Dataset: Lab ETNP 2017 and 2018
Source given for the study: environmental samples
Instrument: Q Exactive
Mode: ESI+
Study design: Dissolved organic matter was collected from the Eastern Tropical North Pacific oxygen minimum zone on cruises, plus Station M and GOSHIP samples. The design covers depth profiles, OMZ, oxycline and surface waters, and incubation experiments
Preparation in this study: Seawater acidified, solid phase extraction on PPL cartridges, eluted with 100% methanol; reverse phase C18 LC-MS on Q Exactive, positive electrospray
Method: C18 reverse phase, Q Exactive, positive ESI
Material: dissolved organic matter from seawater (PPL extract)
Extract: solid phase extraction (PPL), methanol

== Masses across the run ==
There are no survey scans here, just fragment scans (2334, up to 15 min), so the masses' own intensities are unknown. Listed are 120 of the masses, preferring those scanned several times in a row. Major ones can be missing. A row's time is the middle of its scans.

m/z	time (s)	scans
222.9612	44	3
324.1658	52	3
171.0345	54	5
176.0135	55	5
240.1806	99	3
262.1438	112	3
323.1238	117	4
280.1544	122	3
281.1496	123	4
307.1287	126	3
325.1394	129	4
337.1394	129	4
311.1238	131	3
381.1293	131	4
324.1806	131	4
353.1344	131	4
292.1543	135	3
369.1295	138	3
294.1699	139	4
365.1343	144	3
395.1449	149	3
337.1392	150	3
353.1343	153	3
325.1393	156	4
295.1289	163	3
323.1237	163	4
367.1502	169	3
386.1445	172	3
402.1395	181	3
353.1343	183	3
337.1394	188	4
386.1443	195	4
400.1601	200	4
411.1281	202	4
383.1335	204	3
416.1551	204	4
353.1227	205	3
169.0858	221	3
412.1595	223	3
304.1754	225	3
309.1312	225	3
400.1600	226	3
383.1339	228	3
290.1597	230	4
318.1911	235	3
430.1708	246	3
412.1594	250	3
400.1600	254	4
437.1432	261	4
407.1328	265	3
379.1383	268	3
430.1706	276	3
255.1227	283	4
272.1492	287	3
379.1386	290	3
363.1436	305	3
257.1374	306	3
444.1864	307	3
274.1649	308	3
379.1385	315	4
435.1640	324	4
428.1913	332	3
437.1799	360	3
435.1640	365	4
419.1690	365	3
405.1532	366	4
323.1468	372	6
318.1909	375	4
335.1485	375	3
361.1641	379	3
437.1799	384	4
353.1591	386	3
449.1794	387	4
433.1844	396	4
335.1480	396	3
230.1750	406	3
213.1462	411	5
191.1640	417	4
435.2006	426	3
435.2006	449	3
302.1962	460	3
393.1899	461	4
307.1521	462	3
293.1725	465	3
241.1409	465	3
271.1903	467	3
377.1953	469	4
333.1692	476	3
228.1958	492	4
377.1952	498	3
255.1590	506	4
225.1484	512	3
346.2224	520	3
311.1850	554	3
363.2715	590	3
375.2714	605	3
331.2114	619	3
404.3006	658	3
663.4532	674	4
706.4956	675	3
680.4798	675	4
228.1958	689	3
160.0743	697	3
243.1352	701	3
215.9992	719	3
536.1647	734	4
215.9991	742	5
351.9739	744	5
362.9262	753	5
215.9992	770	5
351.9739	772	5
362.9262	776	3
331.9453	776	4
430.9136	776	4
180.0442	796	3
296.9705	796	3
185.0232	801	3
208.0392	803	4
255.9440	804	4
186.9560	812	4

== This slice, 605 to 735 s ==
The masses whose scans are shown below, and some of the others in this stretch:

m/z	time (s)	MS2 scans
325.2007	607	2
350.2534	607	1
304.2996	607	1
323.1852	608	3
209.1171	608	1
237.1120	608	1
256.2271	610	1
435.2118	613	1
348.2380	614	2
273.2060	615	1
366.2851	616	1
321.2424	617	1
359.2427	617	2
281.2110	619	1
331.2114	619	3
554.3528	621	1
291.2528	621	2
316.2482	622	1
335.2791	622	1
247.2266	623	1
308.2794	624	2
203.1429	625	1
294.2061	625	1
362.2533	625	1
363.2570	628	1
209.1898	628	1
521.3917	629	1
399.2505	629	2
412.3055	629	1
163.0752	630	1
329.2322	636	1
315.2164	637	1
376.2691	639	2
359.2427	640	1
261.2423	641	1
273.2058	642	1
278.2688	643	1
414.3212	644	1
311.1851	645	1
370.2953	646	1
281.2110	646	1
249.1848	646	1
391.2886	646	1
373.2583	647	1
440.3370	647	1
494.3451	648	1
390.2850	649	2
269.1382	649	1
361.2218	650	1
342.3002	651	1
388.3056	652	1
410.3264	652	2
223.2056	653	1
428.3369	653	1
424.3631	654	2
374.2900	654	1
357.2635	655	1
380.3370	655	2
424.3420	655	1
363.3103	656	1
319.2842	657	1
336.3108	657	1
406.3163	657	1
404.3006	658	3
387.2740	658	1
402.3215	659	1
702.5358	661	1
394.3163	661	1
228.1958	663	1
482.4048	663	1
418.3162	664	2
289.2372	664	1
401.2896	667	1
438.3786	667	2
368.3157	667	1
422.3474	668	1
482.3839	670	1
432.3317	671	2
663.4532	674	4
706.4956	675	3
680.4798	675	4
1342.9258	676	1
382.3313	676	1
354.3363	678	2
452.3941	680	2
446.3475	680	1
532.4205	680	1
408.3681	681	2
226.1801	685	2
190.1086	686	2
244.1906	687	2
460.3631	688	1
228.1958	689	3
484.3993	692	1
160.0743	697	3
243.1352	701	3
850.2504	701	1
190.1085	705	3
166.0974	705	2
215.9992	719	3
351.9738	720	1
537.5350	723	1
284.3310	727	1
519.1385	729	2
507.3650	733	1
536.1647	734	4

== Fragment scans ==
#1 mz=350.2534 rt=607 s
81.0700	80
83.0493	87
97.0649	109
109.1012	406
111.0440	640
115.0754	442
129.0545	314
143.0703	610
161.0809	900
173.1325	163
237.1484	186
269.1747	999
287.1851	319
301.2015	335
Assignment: C17H36NO6+; most likely C17H32O6 as [M+NH4]+. No structure assigned. Confidence 0.94.
Peak formulas, by exact mass:
  m/z 301.2015 C16H29O5+
  m/z 287.1851 C15H27O5+
  m/z 269.1747 C15H25O4+
  m/z 237.1484 C14H21O3+
  m/z 173.1325 C13H17+
  m/z 161.0809 C7H13O4+ loss of C10H23NO2
  m/z 143.0703 C7H11O3+
  m/z 129.0545 C6H9O3+
  m/z 115.0754 C6H11O2+
  m/z 111.0440 C6H7O2+
  m/z 109.1012 C8H13+
  m/z 97.0649 C6H9O+
  m/z 83.0493 C5H7O+
  m/z 81.0700 C6H9+

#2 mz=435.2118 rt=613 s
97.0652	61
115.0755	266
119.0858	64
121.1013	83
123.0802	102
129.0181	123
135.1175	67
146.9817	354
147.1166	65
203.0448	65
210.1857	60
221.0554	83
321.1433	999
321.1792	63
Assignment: Small ions: 147.1166 C11H15+, 129.0181 C5H5O4+, 123.0802 C8H11O+, 121.1013 C9H13+, 119.0858 C9H11+, 115.0755 C6H11O2+, 97.0652 C6H9O+. No confident formula. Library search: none.

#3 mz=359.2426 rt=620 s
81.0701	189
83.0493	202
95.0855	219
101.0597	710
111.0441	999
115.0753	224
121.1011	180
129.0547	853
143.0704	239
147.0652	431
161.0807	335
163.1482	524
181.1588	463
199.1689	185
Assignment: C19H35O6+; most likely C19H34O6 as [M+H]+. No structure assigned. Confidence 0.98. Likely class: Fatty Acyls.
Peak formulas, by exact mass:
  m/z 199.1689 C12H23O2+ loss of C7H12O4
  m/z 181.1588 C12H21O+ loss of C7H14O5
  m/z 163.1482 C12H19+ loss of C7H16O6
  m/z 161.0807 C7H13O4+ loss of C12H22O2
  m/z 147.0652 C6H11O4+
  m/z 143.0704 C7H11O3+
  m/z 129.0547 C6H9O3+
  m/z 121.1011 C9H13+
  m/z 115.0753 C6H11O2+
  m/z 111.0441 C6H7O2+
  m/z 101.0597 C5H9O2+
  m/z 95.0855 C7H11+
  m/z 83.0493 C5H7O+
  m/z 81.0701 C6H9+

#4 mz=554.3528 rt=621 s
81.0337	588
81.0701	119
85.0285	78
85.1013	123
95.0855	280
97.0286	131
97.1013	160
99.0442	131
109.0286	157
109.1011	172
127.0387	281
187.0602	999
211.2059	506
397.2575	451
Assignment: C26H52NO11+; most likely C26H48O11 as [M+NH4]+. No structure assigned. Confidence 0.99.
Peak formulas, by exact mass:
  m/z 211.2059 C14H27O+
  m/z 187.0602 C8H11O5+
  m/z 127.0387 C6H7O3+
  m/z 109.1011 C8H13+
  m/z 109.0286 C6H5O2+
  m/z 99.0442 C5H7O2+
  m/z 97.1013 C7H13+
  m/z 97.0286 C5H5O2+
  m/z 95.0855 C7H11+
  m/z 85.1013 C6H13+
  m/z 85.0285 C4H5O2+
  m/z 81.0701 C6H9+
  m/z 81.0337 C5H5O+

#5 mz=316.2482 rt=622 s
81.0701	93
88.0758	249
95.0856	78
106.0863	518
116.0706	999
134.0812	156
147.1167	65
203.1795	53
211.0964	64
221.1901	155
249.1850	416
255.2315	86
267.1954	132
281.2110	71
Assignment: Ion formula C17H34NO4+; adduct and structure open. A better scan would help confirm this. Confidence 0.91.
Peak formulas, by exact mass:
  m/z 281.2110 C17H29O3+ loss of H2O + NH3
  m/z 267.1954 C16H27O3+
  m/z 255.2315 C16H31O2+ loss of CH3NO2
  m/z 249.1850 C16H25O2+
  m/z 221.1901 C15H25O+
  m/z 203.1795 C15H23+
  m/z 147.1167 C11H15+
  m/z 95.0856 C7H11+
  m/z 81.0701 C6H9+

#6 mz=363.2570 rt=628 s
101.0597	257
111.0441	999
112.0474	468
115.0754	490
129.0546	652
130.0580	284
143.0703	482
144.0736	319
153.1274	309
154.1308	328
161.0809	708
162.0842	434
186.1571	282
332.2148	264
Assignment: C18H36NO6+; most likely C18H32O6 as [M+NH4]+. No structure assigned. Confidence 0.85. Likely class: Fatty Acyls. The selected precursor is its M+1 isotope peak.

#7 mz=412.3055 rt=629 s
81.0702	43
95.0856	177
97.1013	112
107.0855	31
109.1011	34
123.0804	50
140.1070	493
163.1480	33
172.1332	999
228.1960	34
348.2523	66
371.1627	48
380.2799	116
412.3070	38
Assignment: C23H42NO5+; most likely C23H41NO5 as [M+H]+. No structure assigned. Confidence 0.94.
Peak formulas, by exact mass:
  m/z 412.3070 C23H42NO5+ precursor
  m/z 380.2799 C22H38NO4+ loss of CH4O
  m/z 348.2523 C21H34NO3+
  m/z 172.1332 C9H18NO2+
  m/z 140.1070 C8H14NO+
  m/z 123.0804 C8H11O+
  m/z 97.1013 C7H13+
  m/z 95.0856 C7H11+
  m/z 81.0702 C6H9+

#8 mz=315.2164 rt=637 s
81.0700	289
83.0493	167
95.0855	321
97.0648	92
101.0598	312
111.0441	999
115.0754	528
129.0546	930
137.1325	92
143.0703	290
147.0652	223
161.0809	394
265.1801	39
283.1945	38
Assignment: C17H31O5+; most likely C17H30O5 as [M+H]+. No structure assigned. Confidence 0.85.
Peak formulas, by exact mass:
  m/z 161.0809 C7H13O4+ loss of C10H18O
  m/z 147.0652 C6H11O4+ loss of C11H20O
  m/z 143.0703 C7H11O3+ loss of C10H20O2
  m/z 137.1325 C10H17+ loss of C7H14O5
  m/z 129.0546 C6H9O3+ loss of C11H22O2
  m/z 115.0754 C6H11O2+
  m/z 111.0441 C6H7O2+
  m/z 101.0598 C5H9O2+
  m/z 97.0648 C6H9O+
  m/z 95.0855 C7H11+
  m/z 83.0493 C5H7O+
  m/z 81.0700 C6H9+

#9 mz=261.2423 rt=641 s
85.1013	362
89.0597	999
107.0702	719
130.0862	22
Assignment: Likely 2-(2-undecoxyethoxy)ethanol, CCCCCCCCCCCOCCOCCO or a close isomer (C15H32O3, [M+H]+). Confidence 0.72.
Peak formulas, by exact mass:
  m/z 107.0702 C4H11O3+ loss of C11H22
  m/z 85.1013 C6H13+ loss of C9H20O3

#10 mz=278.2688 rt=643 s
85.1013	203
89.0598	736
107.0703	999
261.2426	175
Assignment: Appears at about the same time as scan 9, and the two masses fit one molecule, C15H32O3, as [M+H]+ there and [M+NH4]+ here. So this ion is probably C15H36NO3+.
Candidates for C15H32O3 [M+NH4]+, with the chance of each:
  40% 2-(2-undecoxyethoxy)ethanol, CCCCCCCCCCCOCCOCCO
  5% 2-[2-(9-methyldecoxy)ethoxy]ethanol, CC(C)CCCCCCCCOCCOCCO
  55% other
Peak formulas, by exact mass:
  m/z 261.2426 C15H33O3+ loss of NH3
  m/z 107.0703 C4H11O3+ loss of C11H25N
  m/z 85.1013 C6H13+

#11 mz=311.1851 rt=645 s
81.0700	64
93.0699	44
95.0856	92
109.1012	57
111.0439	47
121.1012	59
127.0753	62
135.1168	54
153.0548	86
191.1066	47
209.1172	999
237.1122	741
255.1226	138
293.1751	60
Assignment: Ion formula probably C17H27O5+. Confidence 0.83.
Peak formulas, by exact mass:
  m/z 293.1751 C17H25O4+ loss of H2O
  m/z 255.1226 C13H19O5+ loss of C4H8
  m/z 237.1122 C13H17O4+ loss of C4H10O
  m/z 209.1172 C12H17O3+ loss of C5H10O2
  m/z 191.1066 C12H15O2+ loss of C5H12O3
  m/z 153.0548 C8H9O3+ loss of C9H18O2
  m/z 135.1168 C10H15+ loss of C7H12O5
  m/z 127.0753 C7H11O2+ loss of C10H16O3
  m/z 121.1012 C9H13+ loss of C8H14O5
  m/z 111.0439 C6H7O2+
  m/z 109.1012 C8H13+
  m/z 95.0856 C7H11+
  m/z 93.0699 C7H9+
  m/z 81.0700 C6H9+

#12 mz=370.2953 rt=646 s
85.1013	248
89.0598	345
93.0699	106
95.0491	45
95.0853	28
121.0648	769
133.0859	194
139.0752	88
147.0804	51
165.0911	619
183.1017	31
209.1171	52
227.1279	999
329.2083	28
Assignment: C21H40NO4+; most likely C21H36O4 as [M+NH4]+. No structure assigned. Confidence 0.99. Likely class: Phenol ethers.
Candidates for C21H36O4 [M+NH4]+, with the chance of each:
  29% CCCCCCC(C)(C)c1ccc(OCCOCCOCCO)cc1
  71% other
Peak formulas, by exact mass:
  m/z 227.1279 C12H19O4+ loss of C9H21N
  m/z 165.0911 C10H13O2+
  m/z 147.0804 C10H11O+
  m/z 139.0752 C8H11O2+
  m/z 121.0648 C8H9O+
  m/z 95.0491 C6H7O+
  m/z 93.0699 C7H9+
  m/z 85.1013 C6H13+

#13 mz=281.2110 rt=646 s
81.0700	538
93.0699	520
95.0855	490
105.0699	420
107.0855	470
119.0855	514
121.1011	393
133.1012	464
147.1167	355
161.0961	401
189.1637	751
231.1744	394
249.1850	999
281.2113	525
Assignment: Ion formula C17H29O3+; adduct and structure open. Confidence 1.00.
Peak formulas, by exact mass:
  m/z 281.2113 C17H29O3+ precursor
  m/z 249.1850 C16H25O2+ loss of CH4O
  m/z 231.1744 C16H23O+
  m/z 189.1637 C14H21+ loss of C3H8O3
  m/z 147.1167 C11H15+ loss of C6H14O3
  m/z 133.1012 C10H13+ loss of C7H16O3
  m/z 121.1011 C9H13+ loss of C8H16O3
  m/z 119.0855 C9H11+ loss of C8H18O3
  m/z 107.0855 C8H11+ loss of C9H18O3
  m/z 105.0699 C8H9+ loss of C9H20O3
  m/z 95.0855 C7H11+ loss of C10H18O3
  m/z 93.0699 C7H9+ loss of C10H20O3
  m/z 81.0700 C6H9+

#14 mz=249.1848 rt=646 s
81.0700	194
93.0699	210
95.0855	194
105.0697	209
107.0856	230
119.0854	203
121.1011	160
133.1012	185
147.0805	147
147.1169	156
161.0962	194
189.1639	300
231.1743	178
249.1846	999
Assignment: Ion formula C16H25O2+; adduct and structure open. Confidence 1.00.
Peak formulas, by exact mass:
  m/z 249.1846 C16H25O2+ precursor
  m/z 231.1743 C16H23O+ loss of H2O
  m/z 189.1639 C14H21+ loss of C2H4O2
  m/z 161.0962 C11H13O+ loss of C5H12O
  m/z 147.1169 C11H15+ loss of C5H10O2
  m/z 147.0805 C10H11O+ loss of C6H14O
  m/z 133.1012 C10H13+ loss of C6H12O2
  m/z 121.1011 C9H13+ loss of C7H12O2
  m/z 119.0854 C9H11+ loss of C7H14O2
  m/z 107.0856 C8H11+ loss of C8H14O2
  m/z 105.0697 C8H9+ loss of C8H16O2
  m/z 95.0855 C7H11+ loss of C9H14O2
  m/z 93.0699 C7H9+ loss of C9H16O2
  m/z 81.0700 C6H9+ loss of C10H16O2

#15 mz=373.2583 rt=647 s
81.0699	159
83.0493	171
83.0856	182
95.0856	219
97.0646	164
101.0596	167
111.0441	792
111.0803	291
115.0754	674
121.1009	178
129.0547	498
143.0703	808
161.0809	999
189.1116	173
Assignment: C20H37O6+; most likely C20H36O6 as [M+H]+. No structure assigned. Confidence 0.98.
Peak formulas, by exact mass:
  m/z 189.1116 C9H17O4+ loss of C11H20O2
  m/z 161.0809 C7H13O4+
  m/z 143.0703 C7H11O3+
  m/z 129.0547 C6H9O3+
  m/z 121.1009 C9H13+
  m/z 115.0754 C6H11O2+
  m/z 111.0803 C7H11O+
  m/z 111.0441 C6H7O2+
  m/z 101.0596 C5H9O2+
  m/z 97.0646 C6H9O+
  m/z 95.0856 C7H11+
  m/z 83.0856 C6H11+
  m/z 83.0493 C5H7O+
  m/z 81.0699 C6H9+

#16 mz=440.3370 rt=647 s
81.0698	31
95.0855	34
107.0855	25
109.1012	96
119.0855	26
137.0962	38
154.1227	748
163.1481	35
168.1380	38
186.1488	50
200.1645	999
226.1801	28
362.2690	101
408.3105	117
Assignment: Ion formula C25H46NO5+; adduct and structure open. Confidence 0.97.
Peak formulas, by exact mass:
  m/z 408.3105 C24H42NO4+ loss of CH4O
  m/z 362.2690 C22H36NO3+
  m/z 200.1645 C11H22NO2+
  m/z 186.1488 C10H20NO2+
  m/z 154.1227 C9H16NO+
  m/z 109.1012 C8H13+

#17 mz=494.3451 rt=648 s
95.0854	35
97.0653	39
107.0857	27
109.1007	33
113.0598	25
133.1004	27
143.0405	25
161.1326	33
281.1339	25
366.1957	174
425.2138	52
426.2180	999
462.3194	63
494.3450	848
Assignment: Ion formula C26H49NNaO6+; adduct and structure open. Another ion of the same compound would help confirm this.

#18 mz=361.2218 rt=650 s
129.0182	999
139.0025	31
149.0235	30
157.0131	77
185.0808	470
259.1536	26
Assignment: Neutral formula C18H32O7 ([M+H]+); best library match Tributyl citrate, SMILES CCCCOC(=O)CC(O)(CC(=O)OCCCC)C(=O)OCCCC. No standard was run, so an isomer is possible.
Peak formulas, by exact mass:
  m/z 185.0808 C9H13O4+ loss of C9H20O3
  m/z 157.0131 C6H5O5+
  m/z 129.0182 C5H5O4+

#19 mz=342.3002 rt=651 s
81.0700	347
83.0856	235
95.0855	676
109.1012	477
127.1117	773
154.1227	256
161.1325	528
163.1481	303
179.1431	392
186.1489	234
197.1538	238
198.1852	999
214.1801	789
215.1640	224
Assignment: Ion formula C20H40NO3+; adduct and structure open. Confidence 0.91.
Peak formulas, by exact mass:
  m/z 215.1640 C12H23O3+ loss of C8H17N
  m/z 214.1801 C12H24NO2+ loss of C8H16O
  m/z 198.1852 C12H24NO+ loss of C8H16O2
  m/z 197.1538 C12H21O2+ loss of C8H19NO
  m/z 186.1489 C10H20NO2+ loss of C10H20O
  m/z 179.1431 C12H19O+
  m/z 163.1481 C12H19+
  m/z 161.1325 C12H17+
  m/z 154.1227 C9H16NO+ loss of C11H24O2
  m/z 127.1117 C8H15O+
  m/z 109.1012 C8H13+
  m/z 95.0855 C7H11+
  m/z 83.0856 C6H11+
  m/z 81.0700 C6H9+

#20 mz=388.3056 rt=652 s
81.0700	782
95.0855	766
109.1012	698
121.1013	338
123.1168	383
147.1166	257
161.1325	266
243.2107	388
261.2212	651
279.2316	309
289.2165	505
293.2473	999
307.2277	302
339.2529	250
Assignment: C21H42NO5+; most likely C21H38O5 as [M+NH4]+. No structure assigned. Confidence 0.97.
Peak formulas, by exact mass:
  m/z 339.2529 C20H35O4+
  m/z 307.2277 C19H31O3+
  m/z 293.2473 C19H33O2+
  m/z 289.2165 C19H29O2+
  m/z 279.2316 C18H31O2+
  m/z 261.2212 C18H29O+
  m/z 243.2107 C18H27+
  m/z 161.1325 C12H17+
  m/z 147.1166 C11H15+
  m/z 123.1168 C9H15+
  m/z 121.1013 C9H13+
  m/z 109.1012 C8H13+
  m/z 95.0855 C7H11+
  m/z 81.0700 C6H9+

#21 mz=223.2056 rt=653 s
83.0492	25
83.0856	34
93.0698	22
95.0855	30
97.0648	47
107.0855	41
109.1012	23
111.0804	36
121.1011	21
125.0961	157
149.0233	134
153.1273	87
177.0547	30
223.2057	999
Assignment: C15H27O+; most likely C15H26O as [M+H]+. No structure assigned. Confidence 0.95.
Peak formulas, by exact mass:
  m/z 223.2057 C15H27O+ precursor
  m/z 153.1273 C10H17O+ loss of C5H10
  m/z 125.0961 C8H13O+ loss of C7H14
  m/z 121.1011 C9H13+ loss of C6H14O
  m/z 111.0804 C7H11O+ loss of C8H16
  m/z 109.1012 C8H13+ loss of C7H14O
  m/z 107.0855 C8H11+ loss of C7H16O
  m/z 97.0648 C6H9O+ loss of C9H18
  m/z 95.0855 C7H11+ loss of C8H16O
  m/z 93.0698 C7H9+ loss of C8H18O
  m/z 83.0856 C6H11+ loss of C9H16O
  m/z 83.0492 C5H7O+ loss of C10H20

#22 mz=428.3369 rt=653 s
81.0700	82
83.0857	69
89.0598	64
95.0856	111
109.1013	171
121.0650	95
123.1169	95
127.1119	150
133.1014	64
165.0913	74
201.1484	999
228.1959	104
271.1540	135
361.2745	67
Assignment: Ion formula C24H46NO5+; adduct and structure open. Confidence 0.98.
Peak formulas, by exact mass:
  m/z 361.2745 C23H37O3+
  m/z 271.1540 C14H23O5+ loss of C10H23N
  m/z 228.1959 C13H26NO2+
  m/z 201.1484 C11H21O3+
  m/z 165.0913 C10H13O2+
  m/z 133.1014 C10H13+
  m/z 127.1119 C8H15O+
  m/z 123.1169 C9H15+
  m/z 121.0650 C8H9O+
  m/z 109.1013 C8H13+
  m/z 95.0856 C7H11+
  m/z 83.0857 C6H11+
  m/z 81.0700 C6H9+

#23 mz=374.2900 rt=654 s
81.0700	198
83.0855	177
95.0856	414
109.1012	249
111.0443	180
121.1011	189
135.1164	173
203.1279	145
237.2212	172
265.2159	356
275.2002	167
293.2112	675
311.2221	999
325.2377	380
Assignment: Ion formula C20H40NO5+; adduct and structure open. Confidence 1.00.
Peak formulas, by exact mass:
  m/z 325.2377 C19H33O4+
  m/z 311.2221 C18H31O4+
  m/z 293.2112 C18H29O3+
  m/z 275.2002 C18H27O2+
  m/z 265.2159 C17H29O2+
  m/z 237.2212 C16H29O+ loss of C4H11NO4
  m/z 203.1279 C10H19O4+ loss of C10H21NO
  m/z 135.1164 C10H15+
  m/z 121.1011 C9H13+
  m/z 111.0443 C6H7O2+
  m/z 109.1012 C8H13+
  m/z 95.0856 C7H11+
  m/z 83.0855 C6H11+
  m/z 81.0700 C6H9+

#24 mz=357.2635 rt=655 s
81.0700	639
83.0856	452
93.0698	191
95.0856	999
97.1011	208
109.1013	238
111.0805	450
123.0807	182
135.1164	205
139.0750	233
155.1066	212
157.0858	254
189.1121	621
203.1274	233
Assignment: C20H37O5+ fits the precursor's mass; [M+H]+ of C20H36O5. Structure not assigned.
Peak formulas, by exact mass:
  m/z 203.1274 C10H19O4+ loss of C10H18O
  m/z 189.1121 C9H17O4+ loss of C11H20O
  m/z 157.0858 C8H13O3+
  m/z 155.1066 C9H15O2+
  m/z 139.0750 C8H11O2+
  m/z 135.1164 C10H15+
  m/z 123.0807 C8H11O+
  m/z 111.0805 C7H11O+
  m/z 109.1013 C8H13+
  m/z 97.1011 C7H13+
  m/z 95.0856 C7H11+
  m/z 93.0698 C7H9+
  m/z 83.0856 C6H11+
  m/z 81.0700 C6H9+

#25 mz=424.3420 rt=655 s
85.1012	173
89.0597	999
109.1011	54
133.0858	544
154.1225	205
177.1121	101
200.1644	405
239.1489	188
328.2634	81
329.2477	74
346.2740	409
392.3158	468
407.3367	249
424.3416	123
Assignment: Ion formula C25H46NO4+; adduct and structure open. Confidence 0.97.
Peak formulas, by exact mass:
  m/z 424.3416 C25H46NO4+ precursor
  m/z 392.3158 C24H42NO3+ loss of CH4O
  m/z 346.2740 C22H36NO2+
  m/z 329.2477 C22H33O2+
  m/z 328.2634 C22H34NO+
  m/z 200.1644 C11H22NO2+
  m/z 154.1225 C9H16NO+
  m/z 109.1011 C8H13+
  m/z 85.1012 C6H13+

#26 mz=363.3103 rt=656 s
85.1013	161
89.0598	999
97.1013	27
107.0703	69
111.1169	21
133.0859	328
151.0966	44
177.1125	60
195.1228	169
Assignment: Ion formula C20H43O5+; adduct and structure open. Confidence 1.00. Likely class: Organooxygen compounds.
Peak formulas, by exact mass:
  m/z 195.1228 C8H19O5+ loss of C12H24
  m/z 151.0966 C6H15O4+
  m/z 107.0703 C4H11O3+
  m/z 85.1013 C6H13+

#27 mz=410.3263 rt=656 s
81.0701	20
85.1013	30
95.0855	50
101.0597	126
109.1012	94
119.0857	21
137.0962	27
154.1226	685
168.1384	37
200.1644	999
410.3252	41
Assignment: Ion formula C24H44NO4+; adduct and structure open. Confidence 0.96.
Peak formulas, by exact mass:
  m/z 410.3252 C24H44NO4+ precursor
  m/z 200.1644 C11H22NO2+
  m/z 154.1226 C9H16NO+
  m/z 109.1012 C8H13+
  m/z 101.0597 C5H9O2+
  m/z 95.0855 C7H11+

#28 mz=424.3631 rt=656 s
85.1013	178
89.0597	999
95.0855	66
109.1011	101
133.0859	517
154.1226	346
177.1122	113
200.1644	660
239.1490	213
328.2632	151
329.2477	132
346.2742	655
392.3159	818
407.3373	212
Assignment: Ion formula C22H50NO6+; adduct and structure open. Confidence 1.00.
Peak formulas, by exact mass:
  m/z 407.3373 C22H47O6+ loss of NH3
  m/z 239.1490 C10H23O6+ loss of C12H27N
  m/z 200.1644 C11H22NO2+
  m/z 154.1226 C9H16NO+
  m/z 109.1011 C8H13+
  m/z 95.0855 C7H11+
  m/z 85.1013 C6H13+

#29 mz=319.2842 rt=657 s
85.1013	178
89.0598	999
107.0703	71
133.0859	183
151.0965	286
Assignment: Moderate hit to Triethylene Glycol Monododecyl Ether, CCCCCCCCCCCCOCCOCCOCCO; C18H38O4 as [M+H]+. The formula is firmer than the structure. Chain, branch and double-bond positions are not determined.
Peak formulas, by exact mass:
  m/z 151.0965 C6H15O4+ loss of C12H24
  m/z 107.0703 C4H11O3+
  m/z 85.1013 C6H13+

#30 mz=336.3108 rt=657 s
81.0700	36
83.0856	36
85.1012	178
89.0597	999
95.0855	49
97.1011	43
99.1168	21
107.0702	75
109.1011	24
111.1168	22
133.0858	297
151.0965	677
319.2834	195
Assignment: Appears at about the same time as scan 29, and together they fit one molecule, C18H38O4, as [M+H]+ there and [M+NH4]+ here. Likely Triethylene Glycol Monododecyl Ether, CCCCCCCCCCCCOCCOCCOCCO or a close isomer (C18H38O4, [M+NH4]+). Confidence 0.72.
Peak formulas, by exact mass:
  m/z 319.2834 C18H39O4+ loss of NH3
  m/z 151.0965 C6H15O4+ loss of C12H27N
  m/z 107.0702 C4H11O3+
  m/z 97.1011 C7H13+
  m/z 95.0855 C7H11+
  m/z 85.1012 C6H13+

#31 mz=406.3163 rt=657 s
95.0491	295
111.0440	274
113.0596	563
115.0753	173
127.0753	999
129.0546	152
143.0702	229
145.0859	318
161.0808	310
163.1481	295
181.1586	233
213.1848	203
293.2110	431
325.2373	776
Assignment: C21H44NO6+; most likely C21H40O6 as [M+NH4]+. No structure assigned. Confidence 0.97.
Peak formulas, by exact mass:
  m/z 325.2373 C19H33O4+
  m/z 293.2110 C18H29O3+
  m/z 213.1848 C13H25O2+ loss of C8H19NO4
  m/z 181.1586 C12H21O+
  m/z 163.1481 C12H19+
  m/z 161.0808 C7H13O4+
  m/z 145.0859 C7H13O3+
  m/z 143.0702 C7H11O3+
  m/z 129.0546 C6H9O3+
  m/z 127.0753 C7H11O2+
  m/z 115.0753 C6H11O2+
  m/z 113.0596 C6H9O2+
  m/z 111.0440 C6H7O2+
  m/z 95.0491 C6H7O+

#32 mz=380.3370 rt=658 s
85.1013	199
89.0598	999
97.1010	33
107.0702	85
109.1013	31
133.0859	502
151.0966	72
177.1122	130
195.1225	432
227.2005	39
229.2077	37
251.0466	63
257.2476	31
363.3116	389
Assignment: Likely 3,6,9,12-Tetraoxatetracosan-1-ol, CCCCCCCCCCCCOCCOCCOCCOCCO or a close isomer (C20H42O5, [M+NH4]+). Confidence 0.82. Likely class: Organooxygen compounds.
Peak formulas, by exact mass:
  m/z 363.3116 C20H43O5+ loss of NH3
  m/z 195.1225 C8H19O5+ loss of C12H27N
  m/z 151.0966 C6H15O4+
  m/z 107.0702 C4H11O3+
  m/z 85.1013 C6H13+

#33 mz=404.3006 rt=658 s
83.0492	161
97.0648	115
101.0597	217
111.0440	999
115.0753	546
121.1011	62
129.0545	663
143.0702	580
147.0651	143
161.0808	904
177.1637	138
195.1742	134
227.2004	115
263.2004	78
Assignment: C21H42NO6+; most likely C21H38O6 as [M+NH4]+. No structure assigned. Confidence 1.00.
Peak formulas, by exact mass:
  m/z 227.2004 C14H27O2+ loss of C7H15NO4
  m/z 195.1742 C13H23O+
  m/z 177.1637 C13H21+
  m/z 161.0808 C7H13O4+
  m/z 147.0651 C6H11O4+
  m/z 143.0702 C7H11O3+
  m/z 129.0545 C6H9O3+
  m/z 121.1011 C9H13+
  m/z 115.0753 C6H11O2+
  m/z 111.0440 C6H7O2+
  m/z 101.0597 C5H9O2+
  m/z 97.0648 C6H9O+
  m/z 83.0492 C5H7O+

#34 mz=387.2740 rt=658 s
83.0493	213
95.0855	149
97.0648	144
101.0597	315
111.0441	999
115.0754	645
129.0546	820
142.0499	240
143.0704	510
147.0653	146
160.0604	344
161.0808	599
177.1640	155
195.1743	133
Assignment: Elutes with scan 33, and together they fit one molecule, C21H38O6, as [M+NH4]+ there and [M+H]+ here. The ion is then C21H39O6+.
Peak formulas, by exact mass:
  m/z 195.1743 C13H23O+ loss of C8H16O5
  m/z 177.1640 C13H21+
  m/z 161.0808 C7H13O4+
  m/z 147.0653 C6H11O4+
  m/z 143.0704 C7H11O3+
  m/z 129.0546 C6H9O3+
  m/z 115.0754 C6H11O2+
  m/z 111.0441 C6H7O2+
  m/z 101.0597 C5H9O2+
  m/z 97.0648 C6H9O+
  m/z 95.0855 C7H11+
  m/z 83.0493 C5H7O+

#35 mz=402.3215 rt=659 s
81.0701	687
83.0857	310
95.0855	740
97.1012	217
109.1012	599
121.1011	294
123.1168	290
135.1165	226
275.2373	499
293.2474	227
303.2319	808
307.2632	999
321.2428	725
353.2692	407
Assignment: Ion formula C22H44NO5+; adduct and structure open. Confidence 1.00.
Peak formulas, by exact mass:
  m/z 353.2692 C21H37O4+
  m/z 321.2428 C20H33O3+
  m/z 307.2632 C20H35O2+
  m/z 303.2319 C20H31O2+
  m/z 293.2474 C19H33O2+
  m/z 275.2373 C19H31O+
  m/z 135.1165 C10H15+
  m/z 123.1168 C9H15+
  m/z 121.1011 C9H13+
  m/z 109.1012 C8H13+
  m/z 97.1012 C7H13+
  m/z 95.0855 C7H11+
  m/z 83.0857 C6H11+
  m/z 81.0701 C6H9+

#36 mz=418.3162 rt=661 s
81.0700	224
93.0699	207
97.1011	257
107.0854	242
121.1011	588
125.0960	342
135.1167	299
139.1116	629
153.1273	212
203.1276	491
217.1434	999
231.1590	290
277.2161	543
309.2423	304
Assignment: C22H44NO6+; most likely C22H40O6 as [M+NH4]+. No structure assigned. Confidence 0.92.
Peak formulas, by exact mass:
  m/z 309.2423 C19H33O3+
  m/z 231.1590 C12H23O4+ loss of C10H21NO2
  m/z 217.1434 C11H21O4+
  m/z 203.1276 C10H19O4+
  m/z 153.1273 C10H17O+
  m/z 139.1116 C9H15O+
  m/z 135.1167 C10H15+
  m/z 125.0960 C8H13O+
  m/z 121.1011 C9H13+
  m/z 107.0854 C8H11+
  m/z 97.1011 C7H13+
  m/z 93.0699 C7H9+
  m/z 81.0700 C6H9+

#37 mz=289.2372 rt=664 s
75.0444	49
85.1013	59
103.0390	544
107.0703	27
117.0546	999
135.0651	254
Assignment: C16H33O4+; most likely C16H32O4 as [M+H]+. No structure assigned. Confidence 0.96.
Peak formulas, by exact mass:
  m/z 135.0651 C5H11O4+ loss of C11H22
  m/z 117.0546 C5H9O3+ loss of C11H24O
  m/z 103.0390 C4H7O3+ loss of C12H26O
  m/z 85.1013 C6H13+
  m/z 75.0444 C3H7O2+

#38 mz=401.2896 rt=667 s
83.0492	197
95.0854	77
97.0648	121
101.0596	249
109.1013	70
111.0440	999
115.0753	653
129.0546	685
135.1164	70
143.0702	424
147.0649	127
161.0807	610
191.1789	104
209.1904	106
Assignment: Appears at about the same time as scan 36, and the two masses fit one molecule, C22H40O6, as [M+NH4]+ there and [M+H]+ here. So this ion is probably C22H41O6+.
Peak formulas, by exact mass:
  m/z 209.1904 C14H25O+ loss of C8H16O5
  m/z 191.1789 C14H23+
  m/z 161.0807 C7H13O4+
  m/z 147.0649 C6H11O4+
  m/z 143.0702 C7H11O3+
  m/z 135.1164 C10H15+
  m/z 129.0546 C6H9O3+
  m/z 115.0753 C6H11O2+
  m/z 111.0440 C6H7O2+
  m/z 109.1013 C8H13+
  m/z 101.0596 C5H9O2+
  m/z 97.0648 C6H9O+
  m/z 95.0854 C7H11+
  m/z 83.0492 C5H7O+

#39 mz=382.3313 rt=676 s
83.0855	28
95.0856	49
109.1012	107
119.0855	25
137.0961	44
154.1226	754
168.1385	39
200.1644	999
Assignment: C23H44NO3+; most likely C23H43NO3 as [M+H]+. No structure assigned. Confidence 0.91.
Peak formulas, by exact mass:
  m/z 200.1644 C11H22NO2+ loss of C12H22O
  m/z 154.1226 C9H16NO+
  m/z 137.0961 C9H13O+
  m/z 109.1012 C8H13+
  m/z 95.0856 C7H11+

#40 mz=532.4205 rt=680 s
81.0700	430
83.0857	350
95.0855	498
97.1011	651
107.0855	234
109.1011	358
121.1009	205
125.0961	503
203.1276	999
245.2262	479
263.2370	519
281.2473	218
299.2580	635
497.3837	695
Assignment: C29H58NO7+; most likely C29H54O7 as [M+NH4]+. No structure assigned. Confidence 1.00.
Peak formulas, by exact mass:
  m/z 497.3837 C29H53O6+ loss of H2O + NH3
  m/z 299.2580 C18H35O3+
  m/z 281.2473 C18H33O2+
  m/z 263.2370 C18H31O+
  m/z 245.2262 C18H29+
  m/z 203.1276 C10H19O4+
  m/z 125.0961 C8H13O+
  m/z 121.1009 C9H13+
  m/z 109.1011 C8H13+
  m/z 107.0855 C8H11+
  m/z 97.1011 C7H13+
  m/z 95.0855 C7H11+
  m/z 83.0857 C6H11+
  m/z 81.0700 C6H9+

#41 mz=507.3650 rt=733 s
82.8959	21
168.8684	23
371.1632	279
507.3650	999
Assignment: Ion formula C28H52NaO6+; adduct and structure open. Another ion of the same compound would help confirm this.

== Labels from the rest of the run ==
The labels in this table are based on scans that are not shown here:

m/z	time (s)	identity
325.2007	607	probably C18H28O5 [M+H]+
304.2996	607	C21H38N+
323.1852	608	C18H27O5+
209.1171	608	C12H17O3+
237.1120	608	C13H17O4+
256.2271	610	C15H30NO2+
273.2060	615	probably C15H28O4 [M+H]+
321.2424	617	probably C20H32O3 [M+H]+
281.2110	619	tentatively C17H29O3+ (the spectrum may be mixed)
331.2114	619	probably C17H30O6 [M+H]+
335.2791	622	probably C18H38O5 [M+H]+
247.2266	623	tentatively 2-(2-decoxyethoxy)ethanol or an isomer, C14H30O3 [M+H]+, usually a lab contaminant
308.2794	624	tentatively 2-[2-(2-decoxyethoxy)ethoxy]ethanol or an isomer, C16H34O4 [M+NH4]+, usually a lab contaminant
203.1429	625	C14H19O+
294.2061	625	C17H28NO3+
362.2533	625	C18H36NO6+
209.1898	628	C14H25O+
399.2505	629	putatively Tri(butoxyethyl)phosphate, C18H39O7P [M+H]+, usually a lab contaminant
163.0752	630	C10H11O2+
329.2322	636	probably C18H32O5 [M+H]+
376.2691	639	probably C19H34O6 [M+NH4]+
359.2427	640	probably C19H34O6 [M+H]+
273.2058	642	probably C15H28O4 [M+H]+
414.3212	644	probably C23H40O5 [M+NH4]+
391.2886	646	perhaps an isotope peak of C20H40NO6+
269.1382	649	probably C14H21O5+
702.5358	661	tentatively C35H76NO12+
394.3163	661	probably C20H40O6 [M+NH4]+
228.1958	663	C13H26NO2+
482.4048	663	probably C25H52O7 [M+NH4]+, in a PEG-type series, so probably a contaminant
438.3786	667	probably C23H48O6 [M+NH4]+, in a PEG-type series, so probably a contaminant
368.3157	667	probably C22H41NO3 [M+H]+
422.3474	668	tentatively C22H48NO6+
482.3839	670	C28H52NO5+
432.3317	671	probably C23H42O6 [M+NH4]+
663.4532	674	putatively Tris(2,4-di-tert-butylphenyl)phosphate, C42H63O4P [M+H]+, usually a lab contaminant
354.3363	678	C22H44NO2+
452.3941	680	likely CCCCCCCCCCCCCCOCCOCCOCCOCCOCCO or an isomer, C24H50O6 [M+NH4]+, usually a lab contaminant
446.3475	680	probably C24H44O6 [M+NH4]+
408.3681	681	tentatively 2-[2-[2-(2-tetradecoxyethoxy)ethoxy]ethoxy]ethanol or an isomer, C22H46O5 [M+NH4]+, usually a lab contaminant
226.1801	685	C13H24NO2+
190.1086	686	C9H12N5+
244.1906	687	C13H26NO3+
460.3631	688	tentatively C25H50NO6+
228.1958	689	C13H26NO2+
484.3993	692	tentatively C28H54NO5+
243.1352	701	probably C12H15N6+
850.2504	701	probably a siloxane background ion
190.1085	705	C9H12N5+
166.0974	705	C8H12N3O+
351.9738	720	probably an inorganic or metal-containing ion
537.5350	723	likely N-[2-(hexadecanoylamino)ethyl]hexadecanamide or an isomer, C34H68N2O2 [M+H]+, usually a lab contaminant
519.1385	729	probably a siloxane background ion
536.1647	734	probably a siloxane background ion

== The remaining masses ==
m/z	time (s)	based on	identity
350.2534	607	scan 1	probably C17H32O6 [M+NH4]+
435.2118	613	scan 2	unassigned
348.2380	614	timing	probably [M+NH4]+ of the molecule that gives 331.2114 (C17H30O6)
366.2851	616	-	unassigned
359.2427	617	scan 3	probably C19H34O6 [M+H]+
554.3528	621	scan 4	probably C26H48O11 [M+NH4]+
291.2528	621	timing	probably [M+H]+ of the molecule that gives 308.2794 (tentatively 2-[2-(2-decoxyethoxy)ethoxy]ethanol or an isomer), usually a lab contaminant
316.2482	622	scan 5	probably C17H34NO4+
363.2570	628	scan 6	perhaps an isotope peak of C18H36NO6+
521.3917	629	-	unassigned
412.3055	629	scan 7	probably C23H41NO5 [M+H]+
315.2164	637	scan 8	probably C17H30O5 [M+H]+
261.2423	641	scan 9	likely 2-(2-undecoxyethoxy)ethanol or an isomer, C15H32O3 [M+H]+, usually a lab contaminant
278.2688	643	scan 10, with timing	probably [M+NH4]+ of the molecule that gives 261.2423 (likely 2-(2-undecoxyethoxy)ethanol or an isomer), usually a lab contaminant
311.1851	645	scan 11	tentatively C17H27O5+
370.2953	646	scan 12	probably C21H36O4 [M+NH4]+
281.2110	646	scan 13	C17H29O3+
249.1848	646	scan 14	C16H25O2+
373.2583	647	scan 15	probably C20H36O6 [M+H]+
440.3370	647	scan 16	C25H46NO5+
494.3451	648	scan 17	probably C26H49NNaO6+
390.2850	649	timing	probably [M+NH4]+ of the molecule that gives 373.2583 (C20H36O6)
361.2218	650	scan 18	putatively Tributyl citrate, C18H32O7 [M+H]+, usually a lab contaminant
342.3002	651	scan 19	C20H40NO3+
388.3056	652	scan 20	probably C21H38O5 [M+NH4]+
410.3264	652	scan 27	C24H44NO4+
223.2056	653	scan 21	probably C15H26O [M+H]+
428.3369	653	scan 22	C24H46NO5+
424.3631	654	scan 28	C22H50NO6+, in a PEG-type series, so probably a contaminant
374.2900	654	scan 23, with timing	probably [M+NH4]+ of the molecule that gives 357.2635 (C20H36O5)
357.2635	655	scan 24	probably C20H36O5 [M+H]+
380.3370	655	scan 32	likely 3,6,9,12-Tetraoxatetracosan-1-ol or an isomer, C20H42O5 [M+NH4]+, usually a lab contaminant
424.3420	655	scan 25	C25H46NO4+
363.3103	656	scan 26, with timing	probably [M+H]+ of the molecule that gives 380.3370 (likely 3,6,9,12-Tetraoxatetracosan-1-ol or an isomer), usually a lab contaminant
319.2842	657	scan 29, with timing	probably [M+H]+ of the molecule that gives 336.3108 (likely Triethylene Glycol Monododecyl Ether or an isomer), usually a lab contaminant
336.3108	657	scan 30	likely Triethylene Glycol Monododecyl Ether or an isomer, C18H38O4 [M+NH4]+, usually a lab contaminant
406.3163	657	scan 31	probably C21H40O6 [M+NH4]+
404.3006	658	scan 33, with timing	probably [M+NH4]+ of the molecule that gives 387.2740 (C21H38O6)
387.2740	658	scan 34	probably C21H38O6 [M+H]+
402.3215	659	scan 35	C22H44NO5+
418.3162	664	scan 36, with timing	probably [M+NH4]+ of the molecule that gives 401.2896 (C22H40O6)
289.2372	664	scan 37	probably C16H32O4 [M+H]+
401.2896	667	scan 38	probably C22H40O6 [M+H]+
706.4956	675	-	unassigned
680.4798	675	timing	probably [M+NH4]+ of the molecule that gives 663.4532 (putatively Tris(2,4-di-tert-butylphenyl)phosphate), usually a lab contaminant
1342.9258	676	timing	probably [2M+NH4]+ of the molecule that gives 663.4532 (putatively Tris(2,4-di-tert-butylphenyl)phosphate), usually a lab contaminant
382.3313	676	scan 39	probably C23H43NO3 [M+H]+
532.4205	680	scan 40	probably C29H54O7 [M+NH4]+
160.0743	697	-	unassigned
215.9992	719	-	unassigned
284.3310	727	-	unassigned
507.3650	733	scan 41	probably C28H52NaO6+

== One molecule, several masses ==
- At 619 s, 2 masses probably come from one molecule, C17H30O6: 331.2114 [M+H]+ and 348.2380 [M+NH4]+.
- At 624 s, 2 masses probably come from one molecule, tentatively 2-[2-(2-decoxyethoxy)ethoxy]ethanol or an isomer (C16H34O4), usually a lab contaminant: 308.2794 [M+NH4]+ and 291.2528 [M+H]+.
- At 641 s, 2 masses probably come from one molecule, likely 2-(2-undecoxyethoxy)ethanol or an isomer (C15H32O3), usually a lab contaminant: 261.2423 [M+H]+ and 278.2688 [M+NH4]+.
- At 647 s, 2 masses probably come from one molecule, C20H36O6: 373.2583 [M+H]+ and 390.2850 [M+NH4]+.
- At 655 s, 2 masses probably come from one molecule, C20H36O5: 357.2635 [M+H]+ and 374.2900 [M+NH4]+.
- At 655 s, 2 masses probably come from one molecule, likely 3,6,9,12-Tetraoxatetracosan-1-ol or an isomer (C20H42O5), usually a lab contaminant: 380.3370 [M+NH4]+ and 363.3103 [M+H]+.
- At 657 s, 2 masses probably come from one molecule, likely Triethylene Glycol Monododecyl Ether or an isomer (C18H38O4), usually a lab contaminant: 336.3108 [M+NH4]+ and 319.2842 [M+H]+.
- At 658 s, 2 masses probably come from one molecule, C21H38O6: 387.2740 [M+H]+ and 404.3006 [M+NH4]+.
- At 667 s, 2 masses probably come from one molecule, C22H40O6: 401.2896 [M+H]+ and 418.3162 [M+NH4]+.
- At 674 s, 3 masses probably come from one molecule, putatively Tris(2,4-di-tert-butylphenyl)phosphate (C42H63O4P), usually a lab contaminant: 663.4532 [M+H]+, 680.4798 [M+NH4]+ and 1342.9258 [2M+NH4]+.